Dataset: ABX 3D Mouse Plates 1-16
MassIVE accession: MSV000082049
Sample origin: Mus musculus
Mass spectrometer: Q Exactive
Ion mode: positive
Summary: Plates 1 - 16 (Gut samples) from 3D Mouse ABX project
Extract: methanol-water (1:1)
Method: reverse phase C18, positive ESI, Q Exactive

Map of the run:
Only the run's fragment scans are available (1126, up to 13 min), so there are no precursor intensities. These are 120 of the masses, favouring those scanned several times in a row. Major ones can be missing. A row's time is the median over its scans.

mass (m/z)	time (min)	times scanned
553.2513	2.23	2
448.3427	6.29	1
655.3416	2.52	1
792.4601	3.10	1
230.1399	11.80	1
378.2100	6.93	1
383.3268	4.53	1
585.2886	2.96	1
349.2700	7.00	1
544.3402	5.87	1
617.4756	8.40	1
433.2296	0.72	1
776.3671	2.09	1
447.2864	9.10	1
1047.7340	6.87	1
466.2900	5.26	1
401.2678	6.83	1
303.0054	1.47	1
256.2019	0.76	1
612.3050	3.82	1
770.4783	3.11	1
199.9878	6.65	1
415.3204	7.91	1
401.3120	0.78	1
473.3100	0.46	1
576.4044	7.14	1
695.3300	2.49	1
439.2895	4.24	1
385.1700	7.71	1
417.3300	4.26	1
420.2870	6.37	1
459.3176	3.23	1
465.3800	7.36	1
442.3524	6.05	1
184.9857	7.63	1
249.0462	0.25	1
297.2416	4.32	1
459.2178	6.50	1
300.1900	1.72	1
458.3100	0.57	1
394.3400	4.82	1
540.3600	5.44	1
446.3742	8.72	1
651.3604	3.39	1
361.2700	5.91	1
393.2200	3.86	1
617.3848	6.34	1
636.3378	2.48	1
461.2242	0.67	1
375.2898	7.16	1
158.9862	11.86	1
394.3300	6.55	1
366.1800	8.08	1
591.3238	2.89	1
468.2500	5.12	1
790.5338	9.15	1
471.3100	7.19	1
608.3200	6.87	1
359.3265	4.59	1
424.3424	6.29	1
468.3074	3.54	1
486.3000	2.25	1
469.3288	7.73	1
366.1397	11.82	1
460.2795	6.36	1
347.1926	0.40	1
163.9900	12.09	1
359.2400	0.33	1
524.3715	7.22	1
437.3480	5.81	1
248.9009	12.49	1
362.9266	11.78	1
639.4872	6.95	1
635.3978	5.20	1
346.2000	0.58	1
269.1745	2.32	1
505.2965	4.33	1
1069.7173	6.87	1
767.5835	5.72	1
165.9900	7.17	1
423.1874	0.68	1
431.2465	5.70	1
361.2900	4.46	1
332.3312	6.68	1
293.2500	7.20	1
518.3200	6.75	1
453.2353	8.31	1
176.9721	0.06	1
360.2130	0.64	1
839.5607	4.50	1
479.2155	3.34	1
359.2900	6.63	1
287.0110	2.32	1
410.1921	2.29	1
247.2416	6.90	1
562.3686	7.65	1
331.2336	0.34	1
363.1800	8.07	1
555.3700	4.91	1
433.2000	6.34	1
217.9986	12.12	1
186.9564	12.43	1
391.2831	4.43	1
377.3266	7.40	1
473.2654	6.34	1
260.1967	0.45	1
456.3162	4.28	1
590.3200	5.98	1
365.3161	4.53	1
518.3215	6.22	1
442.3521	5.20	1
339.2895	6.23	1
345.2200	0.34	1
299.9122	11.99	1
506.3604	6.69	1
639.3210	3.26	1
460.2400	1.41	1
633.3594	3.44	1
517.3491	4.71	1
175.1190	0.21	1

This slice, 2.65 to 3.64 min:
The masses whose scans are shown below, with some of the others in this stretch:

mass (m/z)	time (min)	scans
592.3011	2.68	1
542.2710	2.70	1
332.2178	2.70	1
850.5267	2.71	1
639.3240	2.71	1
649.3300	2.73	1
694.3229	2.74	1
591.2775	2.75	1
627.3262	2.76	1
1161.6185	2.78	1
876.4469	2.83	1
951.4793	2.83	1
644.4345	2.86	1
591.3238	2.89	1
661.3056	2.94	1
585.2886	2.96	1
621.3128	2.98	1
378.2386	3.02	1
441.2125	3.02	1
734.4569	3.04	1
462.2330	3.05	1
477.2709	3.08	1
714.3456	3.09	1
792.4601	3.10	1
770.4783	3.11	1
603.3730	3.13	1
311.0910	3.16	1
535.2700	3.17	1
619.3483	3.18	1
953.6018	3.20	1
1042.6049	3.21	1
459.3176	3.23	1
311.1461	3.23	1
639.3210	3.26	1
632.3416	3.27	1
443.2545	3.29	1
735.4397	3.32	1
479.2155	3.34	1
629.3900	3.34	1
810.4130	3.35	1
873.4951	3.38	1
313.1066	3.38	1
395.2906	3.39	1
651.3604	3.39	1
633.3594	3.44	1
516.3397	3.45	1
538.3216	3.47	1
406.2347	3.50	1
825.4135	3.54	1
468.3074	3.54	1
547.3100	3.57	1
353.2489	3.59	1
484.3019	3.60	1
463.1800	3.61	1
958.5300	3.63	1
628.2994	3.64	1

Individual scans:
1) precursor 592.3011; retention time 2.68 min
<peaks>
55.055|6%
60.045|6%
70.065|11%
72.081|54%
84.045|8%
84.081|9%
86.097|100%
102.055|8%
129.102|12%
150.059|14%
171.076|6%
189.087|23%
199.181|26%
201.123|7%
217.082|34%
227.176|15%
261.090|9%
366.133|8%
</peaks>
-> Ion C25H46N5O9S+, likely [M+H]+ of C25H45N5O9S; structure open. Confidence 0.97. Likely class: Polypeptides.
Fragment ions:
- 366.133: C13H24N3O7S+
- 227.176: C12H23N2O2+
- 217.082: C8H13N2O5+
- 201.123: C9H17N2O3+
- 199.181: C11H23N2O+
- 189.087: C7H13N2O4+
- 171.076: C7H11N2O3+
- 150.059: C5H12NO2S+
- 129.102: C6H13N2O+
- 102.055: C4H8NO2+
- 86.097: C5H12N+
- 84.081: C5H10N+
- 84.045: C4H6NO+
- 72.081: C4H10N+
- 70.065: C4H8N+
- 60.045: C2H6NO+
- 55.055: C4H7+

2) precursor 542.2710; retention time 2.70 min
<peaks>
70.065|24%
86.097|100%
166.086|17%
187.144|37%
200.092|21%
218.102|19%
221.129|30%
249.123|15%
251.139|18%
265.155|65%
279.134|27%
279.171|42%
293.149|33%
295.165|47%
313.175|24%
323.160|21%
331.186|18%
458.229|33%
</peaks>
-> Ion C25H40N3O10+, likely [M+H]+ of C25H39N3O10; structure open. Confidence 0.94. Likely class: Carboxylic acids and derivatives.
Fragment ions:
- 458.229: C24H32N3O6+
- 331.186: C15H27N2O6+
- 323.160: C16H23N2O5+
- 313.175: C15H25N2O5+
- 295.165: C15H23N2O4+
- 293.149: C15H21N2O4+
- 279.171: C15H23N2O3+
- 279.134: C14H19N2O4+
- 265.155: C14H21N2O3+
- 251.139: C13H19N2O3+
- 249.123: C13H17N2O3+
- 221.129: C12H17N2O2+
- 218.102: C9H16NO5+
- 200.092: C9H14NO4+
- 187.144: C9H19N2O2+
- 166.086: C9H12NO2+
- 86.097: C5H12N+
- 70.065: C4H8N+
Ranked candidates for C25H39N3O10 [M+H]+:
- CC(C)CC(NC(=O)C(NCC(=O)C(O)C(O)C(O)CO)C(C)O)C(=O)NC(Cc1ccccc1)C(=O)O (in silico) 0.16
- CCC(C)C(NC(=O)C(NCC(=O)C(O)C(O)C(O)CO)C(C)O)C(=O)NC(Cc1ccccc1)C(=O)O (in silico) 0.03
- something else 0.81

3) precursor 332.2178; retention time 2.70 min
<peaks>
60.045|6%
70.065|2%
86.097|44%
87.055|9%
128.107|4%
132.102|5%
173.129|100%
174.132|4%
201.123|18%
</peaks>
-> Ion C15H30N3O5+, likely [M+H]+ of C15H29N3O5; structure open. Confidence 1.00.
Fragment ions:
- 201.123: C9H17N2O3+
- 173.129: C8H17N2O2+
- 132.102: C6H14NO2+
- 128.107: C7H14NO+
- 87.055: C3H7N2O+
- 86.097: C5H12N+
- 60.045: C2H6NO+
Ranked candidates for C15H29N3O5 [M+H]+:
- Ser-Ile-Ile, CCC(C)C(NC(=O)C(NC(=O)C(N)CO)C(C)CC)C(=O)O 0.16
- Ser-Ile-Leu, CCC(C)C(NC(=O)C(N)CO)C(=O)NC(CC(C)C)C(=O)O 0.10
- Ser-Leu-Leu, CC(C)CC(NC(=O)C(CC(C)C)NC(=O)C(N)CO)C(=O)O 0.04
- Ser-Leu-Ile, CCC(C)C(NC(=O)C(CC(C)C)NC(=O)C(N)CO)C(=O)O 0.04
- something else 0.66

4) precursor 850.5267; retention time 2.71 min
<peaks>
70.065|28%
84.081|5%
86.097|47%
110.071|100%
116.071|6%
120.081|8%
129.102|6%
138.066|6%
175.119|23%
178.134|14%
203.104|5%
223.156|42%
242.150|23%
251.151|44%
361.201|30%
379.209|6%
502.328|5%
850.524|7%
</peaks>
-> Small ions: 138.066 C6H8N3O+, 120.081 C8H10N+, 116.071 C5H10NO2+, 110.071 C5H8N3+, 86.097 C5H12N+, 84.081 C5H10N+, 70.065 C4H8N+. Formula: undetermined. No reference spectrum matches.

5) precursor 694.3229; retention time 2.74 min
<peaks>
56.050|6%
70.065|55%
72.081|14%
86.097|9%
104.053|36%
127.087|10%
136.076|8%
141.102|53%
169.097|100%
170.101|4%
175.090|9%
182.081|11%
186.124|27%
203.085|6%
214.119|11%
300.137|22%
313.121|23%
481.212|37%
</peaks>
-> Ion C31H48N7O9S+, likely [M+H]+ of C31H47N7O9S; structure open. Confidence 0.93.
Fragment ions:
- 214.119: C9H16N3O3+
- 203.085: C8H15N2O2S+
- 186.124: C8H16N3O2+
- 175.090: C7H15N2OS+
- 169.097: C8H13N2O2+
- 141.102: C7H13N2O+
- 136.076: C8H10NO+
- 127.087: C6H11N2O+
- 104.053: C4H10NS+
- 86.097: C5H12N+
- 72.081: C4H10N+
- 70.065: C4H8N+
- 56.050: C3H6N+

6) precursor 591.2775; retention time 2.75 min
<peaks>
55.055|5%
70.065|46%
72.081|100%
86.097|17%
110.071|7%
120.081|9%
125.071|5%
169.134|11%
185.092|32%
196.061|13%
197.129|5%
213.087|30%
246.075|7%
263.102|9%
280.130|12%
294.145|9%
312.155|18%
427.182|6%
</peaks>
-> Ion C27H39N6O9+, likely [M+H]+ of C27H38N6O9; structure open. Confidence 0.95.
Fragment ions:
- 427.182: C18H27N4O8+
- 312.155: C14H22N3O5+
- 294.145: C14H20N3O4+
- 280.130: C13H18N3O4+
- 263.102: C13H15N2O4+
- 246.075: C13H12NO4+
- 213.087: C9H13N2O4+
- 197.129: C10H17N2O2+
- 196.061: C9H10NO4+
- 185.092: C8H13N2O3+
- 169.134: C9H17N2O+
- 125.071: C6H9N2O+
- 120.081: C8H10N+
- 110.071: C5H8N3+
- 86.097: C5H12N+
- 72.081: C4H10N+
- 70.065: C4H8N+
- 55.055: C4H7+
Ranked candidates for C27H38N6O9 [M+H]+:
- CC(C)C(NC(=O)C1CCCN1C(=O)C(N)CC(=O)O)C(=O)NC(CC(N)=O)C(=O)NC(Cc1ccccc1)C(=O)O (in silico) 0.21
- something else 0.79

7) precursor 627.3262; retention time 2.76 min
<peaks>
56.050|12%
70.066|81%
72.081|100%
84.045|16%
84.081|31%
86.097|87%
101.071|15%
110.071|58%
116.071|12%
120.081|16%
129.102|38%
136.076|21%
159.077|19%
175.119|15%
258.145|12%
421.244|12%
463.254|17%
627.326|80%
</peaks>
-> Small ions: 159.077 C6H11N2O3+, 136.076 C8H10NO+, 129.102 C6H13N2O+, 120.081 C8H10N+, 116.071 C5H10NO2+, 110.071 C5H8N3+, 101.071 C4H9N2O+, 86.097 C5H12N+, 84.081 C5H10N+, 84.045 C4H6NO+, 72.081 C4H10N+, 70.066 C4H8N+, 56.050 C3H6N+. Formula: undetermined. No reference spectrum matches.

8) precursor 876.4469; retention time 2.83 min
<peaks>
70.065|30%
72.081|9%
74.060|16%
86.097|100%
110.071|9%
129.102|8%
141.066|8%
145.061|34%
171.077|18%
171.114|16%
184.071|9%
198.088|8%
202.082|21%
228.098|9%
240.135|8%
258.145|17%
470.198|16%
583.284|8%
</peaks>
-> Small ions: 145.061 C5H9N2O3+, 141.066 C6H9N2O2+, 129.102 C6H13N2O+, 110.071 C5H8N3+, 86.097 C5H12N+, 74.060 C3H8NO+, 72.081 C4H10N+, 70.065 C4H8N+. Formula: undetermined. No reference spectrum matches.

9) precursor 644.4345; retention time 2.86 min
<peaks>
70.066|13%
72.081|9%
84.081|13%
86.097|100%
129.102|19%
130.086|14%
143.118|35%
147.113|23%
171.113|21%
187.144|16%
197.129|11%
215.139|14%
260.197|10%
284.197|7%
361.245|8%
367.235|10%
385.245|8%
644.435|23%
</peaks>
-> Ion C30H58N7O8+, likely [M+H]+ of C30H57N7O8; structure open. Confidence 0.97. Likely class: Carboxylic acids and derivatives.
Fragment ions:
- 644.435: C30H58N7O8+ (precursor)
- 385.245: C18H33N4O5+
- 367.235: C18H31N4O4+
- 361.245: C16H33N4O5+
- 284.197: C14H26N3O3+
- 260.197: C12H26N3O3+
- 215.139: C10H19N2O3+
- 197.129: C10H17N2O2+
- 187.144: C9H19N2O2+
- 171.113: C8H15N2O2+
- 147.113: C6H15N2O2+
- 143.118: C7H15N2O+
- 130.086: C6H12NO2+
- 129.102: C6H13N2O+
- 86.097: C5H12N+
- 84.081: C5H10N+
- 72.081: C4H10N+
- 70.066: C4H8N+

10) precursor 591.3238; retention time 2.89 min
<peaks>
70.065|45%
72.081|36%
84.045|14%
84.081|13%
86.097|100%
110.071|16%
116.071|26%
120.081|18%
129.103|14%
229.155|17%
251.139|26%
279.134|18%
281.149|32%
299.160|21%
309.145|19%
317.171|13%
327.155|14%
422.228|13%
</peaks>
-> Ion C26H47N4O11+, likely [M+H]+ of C26H46N4O11; structure open. A better scan would help confirm this. Confidence 0.71.
Fragment ions:
- 327.155: C15H23N2O6+
- 317.171: C14H25N2O6+
- 309.145: C15H21N2O5+
- 299.160: C14H23N2O5+
- 281.149: C14H21N2O4+
- 279.134: C14H19N2O4+
- 251.139: C13H19N2O3+
- 229.155: C11H21N2O3+
- 129.103: C6H13N2O+
- 120.081: C8H10N+
- 116.071: C5H10NO2+
- 110.071: C5H8N3+
- 86.097: C5H12N+
- 84.081: C5H10N+
- 84.045: C4H6NO+
- 72.081: C4H10N+
- 70.065: C4H8N+

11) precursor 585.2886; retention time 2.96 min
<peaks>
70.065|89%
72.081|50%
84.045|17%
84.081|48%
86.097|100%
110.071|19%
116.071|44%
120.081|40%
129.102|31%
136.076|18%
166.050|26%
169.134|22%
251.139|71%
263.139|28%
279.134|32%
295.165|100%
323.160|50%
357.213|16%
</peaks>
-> Small ions: 136.076 C8H10NO+, 120.081 C8H10N+, 116.071 C5H10NO2+, 110.071 C5H8N3+, 86.097 C5H12N+, 84.081 C5H10N+, 84.045 C4H6NO+, 72.081 C4H10N+, 70.065 C4H8N+. Formula: undetermined. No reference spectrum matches.

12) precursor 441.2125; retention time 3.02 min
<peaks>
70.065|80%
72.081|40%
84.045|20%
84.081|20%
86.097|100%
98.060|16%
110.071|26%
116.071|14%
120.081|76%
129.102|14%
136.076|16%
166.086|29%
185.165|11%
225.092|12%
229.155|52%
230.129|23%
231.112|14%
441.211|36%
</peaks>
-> Ion C23H29N4O5+, likely [M+H]+ of C23H28N4O5; structure open. A better scan would help confirm this. Confidence 0.71.
Fragment ions:
- 441.211: C23H29N4O5+ (precursor)
- 231.112: C13H15N2O2+
- 230.129: C13H16N3O+
- 229.155: C11H21N2O3+
- 225.092: C15H13O2+
- 185.165: C10H21N2O+
- 166.086: C9H12NO2+
- 136.076: C8H10NO+
- 129.102: C6H13N2O+
- 120.081: C8H10N+
- 116.071: C5H10NO2+
- 110.071: C5H8N3+
- 98.060: C5H8NO+
- 86.097: C5H12N+
- 84.081: C5H10N+
- 84.045: C4H6NO+
- 72.081: C4H10N+
- 70.065: C4H8N+

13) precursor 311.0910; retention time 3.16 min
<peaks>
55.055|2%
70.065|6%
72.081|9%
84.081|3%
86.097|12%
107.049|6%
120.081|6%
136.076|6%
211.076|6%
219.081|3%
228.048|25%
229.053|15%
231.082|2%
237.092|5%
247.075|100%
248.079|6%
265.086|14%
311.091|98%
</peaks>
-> Mass differences fit CH2O2 to 265.086, CH2O2 + H2O to 247.075. Small ions: 136.076 C8H10NO+, 120.081 C8H10N+, 107.049 C7H7O+, 86.097 C5H12N+, 72.081 C4H10N+, 70.065 C4H8N+. Formula: undetermined. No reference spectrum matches.

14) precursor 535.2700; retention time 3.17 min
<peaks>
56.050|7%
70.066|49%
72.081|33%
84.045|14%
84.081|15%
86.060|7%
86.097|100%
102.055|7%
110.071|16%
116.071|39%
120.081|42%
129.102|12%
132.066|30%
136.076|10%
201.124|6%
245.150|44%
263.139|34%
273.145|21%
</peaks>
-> Small ions: 136.076 C8H10NO+, 132.066 C5H10NO3+, 129.102 C6H13N2O+, 120.081 C8H10N+, 116.071 C5H10NO2+, 110.071 C5H8N3+, 102.055 C4H8NO2+, 86.097 C5H12N+, 86.060 C4H8NO+, 84.081 C5H10N+, 84.045 C4H6NO+, 72.081 C4H10N+, 70.066 C4H8N+, 56.050 C3H6N+. Formula: undetermined. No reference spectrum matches.

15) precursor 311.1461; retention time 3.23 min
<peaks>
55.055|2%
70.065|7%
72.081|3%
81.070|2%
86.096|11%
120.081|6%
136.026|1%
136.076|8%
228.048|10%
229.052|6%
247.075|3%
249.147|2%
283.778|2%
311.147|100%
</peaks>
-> Small ions: 86.096 C5H12N+, 81.070 C6H9+, 72.081 C4H10N+, 70.065 C4H8N+, 55.055 C4H7+. Formula: undetermined. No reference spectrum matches.

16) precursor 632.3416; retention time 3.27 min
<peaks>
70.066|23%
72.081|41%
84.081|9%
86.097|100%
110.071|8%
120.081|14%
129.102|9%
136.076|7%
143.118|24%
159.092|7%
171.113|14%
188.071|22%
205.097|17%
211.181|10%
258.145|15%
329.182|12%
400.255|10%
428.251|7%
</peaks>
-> Best ion formula, uncertain: C30H46N7O8+. Confidence 0.59.
Fragment ions:
- 428.251: C19H34N5O6+
- 400.255: C18H34N5O5+
- 329.182: C14H25N4O5+
- 211.181: C12H23N2O+
- 205.097: C11H13N2O2+
- 188.071: C11H10NO2+
- 171.113: C8H15N2O2+
- 159.092: C10H11N2+
- 143.118: C7H15N2O+
- 136.076: C8H10NO+
- 129.102: C6H13N2O+
- 120.081: C8H10N+
- 110.071: C5H8N3+
- 86.097: C5H12N+
- 84.081: C5H10N+
- 72.081: C4H10N+
- 70.066: C4H8N+

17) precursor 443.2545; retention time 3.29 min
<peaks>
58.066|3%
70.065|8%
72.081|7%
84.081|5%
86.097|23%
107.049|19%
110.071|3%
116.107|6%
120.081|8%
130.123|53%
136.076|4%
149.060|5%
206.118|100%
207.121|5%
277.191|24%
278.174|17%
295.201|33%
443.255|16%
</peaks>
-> Ion C25H35N2O5+, likely [M+H]+ of C25H34N2O5; structure open. Confidence 0.81.
Fragment ions:
- 443.255: C25H35N2O5+ (precursor)
- 295.201: C16H27N2O3+
- 278.174: C16H24NO3+
- 277.191: C16H25N2O2+
- 206.118: C12H16NO2+
- 149.060: C9H9O2+
- 136.076: C8H10NO+
- 130.123: C7H16NO+
- 120.081: C8H10N+
- 116.107: C6H14NO+
- 107.049: C7H7O+
- 86.097: C5H12N+
- 84.081: C5H10N+
- 72.081: C4H10N+
- 70.065: C4H8N+
Ranked candidates for C25H34N2O5 [M+H]+:
- O=C(CCc1ccc(O)cc1)NCCCN(CCCCO)C(=O)CCc1ccc(O)cc1 (in silico) 0.18
- something else 0.82

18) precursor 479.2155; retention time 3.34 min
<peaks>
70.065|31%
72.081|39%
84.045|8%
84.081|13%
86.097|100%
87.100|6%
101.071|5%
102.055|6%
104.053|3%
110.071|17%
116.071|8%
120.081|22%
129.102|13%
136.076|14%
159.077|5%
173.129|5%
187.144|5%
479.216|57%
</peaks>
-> Small ions: 159.077 C6H11N2O3+, 136.076 C8H10NO+, 129.102 C6H13N2O+, 120.081 C8H10N+, 116.071 C5H10NO2+, 110.071 C5H8N3+, 102.055 C4H8NO2+, 86.097 C5H12N+, 84.081 C5H10N+, 84.045 C4H6NO+, 72.081 C4H10N+, 70.065 C4H8N+. Formula: undetermined. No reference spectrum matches.

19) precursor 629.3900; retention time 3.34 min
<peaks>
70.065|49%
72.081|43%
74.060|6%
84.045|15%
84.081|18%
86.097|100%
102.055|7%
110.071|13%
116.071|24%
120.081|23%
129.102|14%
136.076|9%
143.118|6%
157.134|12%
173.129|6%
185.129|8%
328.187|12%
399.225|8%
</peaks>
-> Best ion formula, uncertain: C29H53N6O9+. A better scan would help confirm this. Confidence 0.53.
Fragment ions:
- 399.225: C18H31N4O6+
- 328.187: C15H26N3O5+
- 185.129: C9H17N2O2+
- 173.129: C8H17N2O2+
- 157.134: C8H17N2O+
- 143.118: C7H15N2O+
- 136.076: C8H10NO+
- 129.102: C6H13N2O+
- 120.081: C8H10N+
- 116.071: C5H10NO2+
- 110.071: C5H8N3+
- 102.055: C4H8NO2+
- 86.097: C5H12N+
- 84.081: C5H10N+
- 84.045: C4H6NO+
- 74.060: C3H8NO+
- 72.081: C4H10N+
- 70.065: C4H8N+

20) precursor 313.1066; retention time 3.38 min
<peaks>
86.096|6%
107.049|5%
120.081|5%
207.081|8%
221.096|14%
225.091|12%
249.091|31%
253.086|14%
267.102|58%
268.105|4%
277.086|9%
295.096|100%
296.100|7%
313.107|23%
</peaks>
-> Ion C18H17O5+, likely [M+H]+ of C18H16O5; structure open. Confidence 0.89.
Fragment ions:
- 313.107: C18H17O5+ (precursor)
- 295.096: C18H15O4+ loss of H2O
- 277.086: C18H13O3+ loss of 2 H2O
- 267.102: C17H15O3+ loss of CH2O2
- 253.086: C16H13O3+ loss of C2H4O2
- 249.091: C17H13O2+ loss of CH2O2 + H2O
- 225.091: C15H13O2+ loss of C3H4O3
- 221.096: C16H13O+ loss of C2H4O4
- 207.081: C15H11O+
- 107.049: C7H7O+

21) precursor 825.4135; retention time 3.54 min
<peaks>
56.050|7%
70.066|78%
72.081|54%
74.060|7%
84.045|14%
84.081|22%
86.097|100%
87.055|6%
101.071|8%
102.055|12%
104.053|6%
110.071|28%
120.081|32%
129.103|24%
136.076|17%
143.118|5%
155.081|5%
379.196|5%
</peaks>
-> Small ions: 143.118 C7H15N2O+, 136.076 C8H10NO+, 129.103 C6H13N2O+, 120.081 C8H10N+, 110.071 C5H8N3+, 102.055 C4H8NO2+, 101.071 C4H9N2O+, 87.055 C3H7N2O+, 86.097 C5H12N+, 84.081 C5H10N+, 84.045 C4H6NO+, 74.060 C3H8NO+, 72.081 C4H10N+, 70.066 C4H8N+, 56.050 C3H6N+. Formula: undetermined. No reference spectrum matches.

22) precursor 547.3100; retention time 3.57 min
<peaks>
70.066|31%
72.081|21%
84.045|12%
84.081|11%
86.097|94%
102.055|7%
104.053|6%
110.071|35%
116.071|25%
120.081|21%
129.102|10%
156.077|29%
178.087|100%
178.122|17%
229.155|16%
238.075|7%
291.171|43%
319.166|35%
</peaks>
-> Ion C28H43N4O7+, likely [M+H]+ of C28H42N4O7; structure open. A better scan would help confirm this. Confidence 0.81.
Fragment ions:
- 319.166: C17H23N2O4+
- 291.171: C16H23N2O3+
- 229.155: C11H21N2O3+
- 178.122: C9H14N4+•
- 178.087: C10H12NO2+
- 156.077: C6H10N3O2+
- 129.102: C6H13N2O+
- 120.081: C8H10N+
- 116.071: C5H10NO2+
- 110.071: C5H8N3+
- 102.055: C4H8NO2+
- 86.097: C5H12N+
- 84.081: C5H10N+
- 84.045: C4H6NO+
- 72.081: C4H10N+
- 70.066: C4H8N+

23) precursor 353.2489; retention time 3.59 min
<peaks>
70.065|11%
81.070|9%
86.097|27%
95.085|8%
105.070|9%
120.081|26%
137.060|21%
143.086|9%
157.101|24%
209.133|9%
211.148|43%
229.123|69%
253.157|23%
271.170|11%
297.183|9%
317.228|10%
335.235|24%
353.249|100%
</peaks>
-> Mass differences fit 2 H2O to 317.228. Small ions: 157.101 C12H13+, 143.086 C11H11+, 120.081 C8H10N+, 105.070 C8H9+, 95.085 C7H11+, 86.097 C5H12N+, 81.070 C6H9+, 70.065 C4H8N+. Formula: undetermined. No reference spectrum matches.

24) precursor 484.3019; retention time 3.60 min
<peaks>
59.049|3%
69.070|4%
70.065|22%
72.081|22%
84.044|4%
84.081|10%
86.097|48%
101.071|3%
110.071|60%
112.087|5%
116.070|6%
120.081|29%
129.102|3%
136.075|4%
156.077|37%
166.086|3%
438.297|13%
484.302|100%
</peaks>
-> Best ion formula, uncertain: C24H42N3O7+. The call may need more than this one scan. Confidence 0.54.
Fragment ions:
- 484.302: C24H42N3O7+ (precursor)
- 438.297: C23H40N3O5+ loss of CH2O2
- 166.086: C9H12NO2+
- 156.077: C6H10N3O2+
- 136.075: C8H10NO+
- 129.102: C6H13N2O+
- 120.081: C8H10N+
- 116.070: C5H10NO2+
- 112.087: C5H10N3+
- 110.071: C5H8N3+
- 101.071: C4H9N2O+
- 86.097: C5H12N+
- 84.081: C5H10N+
- 84.044: C4H6NO+
- 72.081: C4H10N+
- 70.065: C4H8N+
- 69.070: C5H9+
- 59.049: C3H7O+

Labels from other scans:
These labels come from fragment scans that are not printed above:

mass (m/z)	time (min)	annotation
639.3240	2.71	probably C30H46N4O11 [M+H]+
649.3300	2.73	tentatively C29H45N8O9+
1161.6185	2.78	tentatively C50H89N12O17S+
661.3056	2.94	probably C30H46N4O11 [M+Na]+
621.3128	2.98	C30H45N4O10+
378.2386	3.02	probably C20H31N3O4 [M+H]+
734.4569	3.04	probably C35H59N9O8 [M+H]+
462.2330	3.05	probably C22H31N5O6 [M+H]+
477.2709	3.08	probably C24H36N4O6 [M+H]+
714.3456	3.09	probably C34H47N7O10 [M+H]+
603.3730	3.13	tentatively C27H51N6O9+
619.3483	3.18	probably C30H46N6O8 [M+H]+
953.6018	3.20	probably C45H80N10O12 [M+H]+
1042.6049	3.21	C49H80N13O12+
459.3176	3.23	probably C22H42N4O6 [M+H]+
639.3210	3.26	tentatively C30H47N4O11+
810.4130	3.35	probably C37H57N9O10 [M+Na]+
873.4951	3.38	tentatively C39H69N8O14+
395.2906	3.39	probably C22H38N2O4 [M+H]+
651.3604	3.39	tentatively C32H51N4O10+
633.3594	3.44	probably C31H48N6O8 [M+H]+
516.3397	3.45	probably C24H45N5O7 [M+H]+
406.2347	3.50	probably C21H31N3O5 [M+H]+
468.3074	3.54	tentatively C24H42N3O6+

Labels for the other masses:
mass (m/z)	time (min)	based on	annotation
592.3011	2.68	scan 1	probably C25H45N5O9S [M+H]+
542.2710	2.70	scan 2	probably C25H39N3O10 [M+H]+
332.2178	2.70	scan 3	probably C15H29N3O5 [M+H]+
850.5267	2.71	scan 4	not assigned
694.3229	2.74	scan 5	probably C31H47N7O9S [M+H]+
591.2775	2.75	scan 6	probably C27H38N6O9 [M+H]+
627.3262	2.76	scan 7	not assigned
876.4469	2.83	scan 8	not assigned
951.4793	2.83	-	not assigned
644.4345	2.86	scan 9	probably C30H57N7O8 [M+H]+
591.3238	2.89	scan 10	probably C26H46N4O11 [M+H]+
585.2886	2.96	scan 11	not assigned
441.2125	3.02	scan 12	probably C23H28N4O5 [M+H]+
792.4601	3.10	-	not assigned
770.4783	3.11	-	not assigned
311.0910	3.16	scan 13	not assigned
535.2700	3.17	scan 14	not assigned
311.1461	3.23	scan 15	not assigned
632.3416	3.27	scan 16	tentatively C30H46N7O8+
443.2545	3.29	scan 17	probably C25H34N2O5 [M+H]+
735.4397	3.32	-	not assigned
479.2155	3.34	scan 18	not assigned
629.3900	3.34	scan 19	tentatively C29H53N6O9+
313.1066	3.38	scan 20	probably C18H16O5 [M+H]+
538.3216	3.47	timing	probably [M+Na]+ of the molecule that gives 516.3397 (C24H45N5O7)
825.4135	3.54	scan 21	not assigned
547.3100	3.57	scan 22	probably C28H42N4O7 [M+H]+
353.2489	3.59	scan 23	not assigned
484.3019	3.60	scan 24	tentatively C24H42N3O7+
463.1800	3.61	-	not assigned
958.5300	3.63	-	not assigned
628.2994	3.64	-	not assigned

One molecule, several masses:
- At 3.45 min, 2 masses probably come from one molecule, C24H45N5O7: 516.3397 [M+H]+ and 538.3216 [M+Na]+.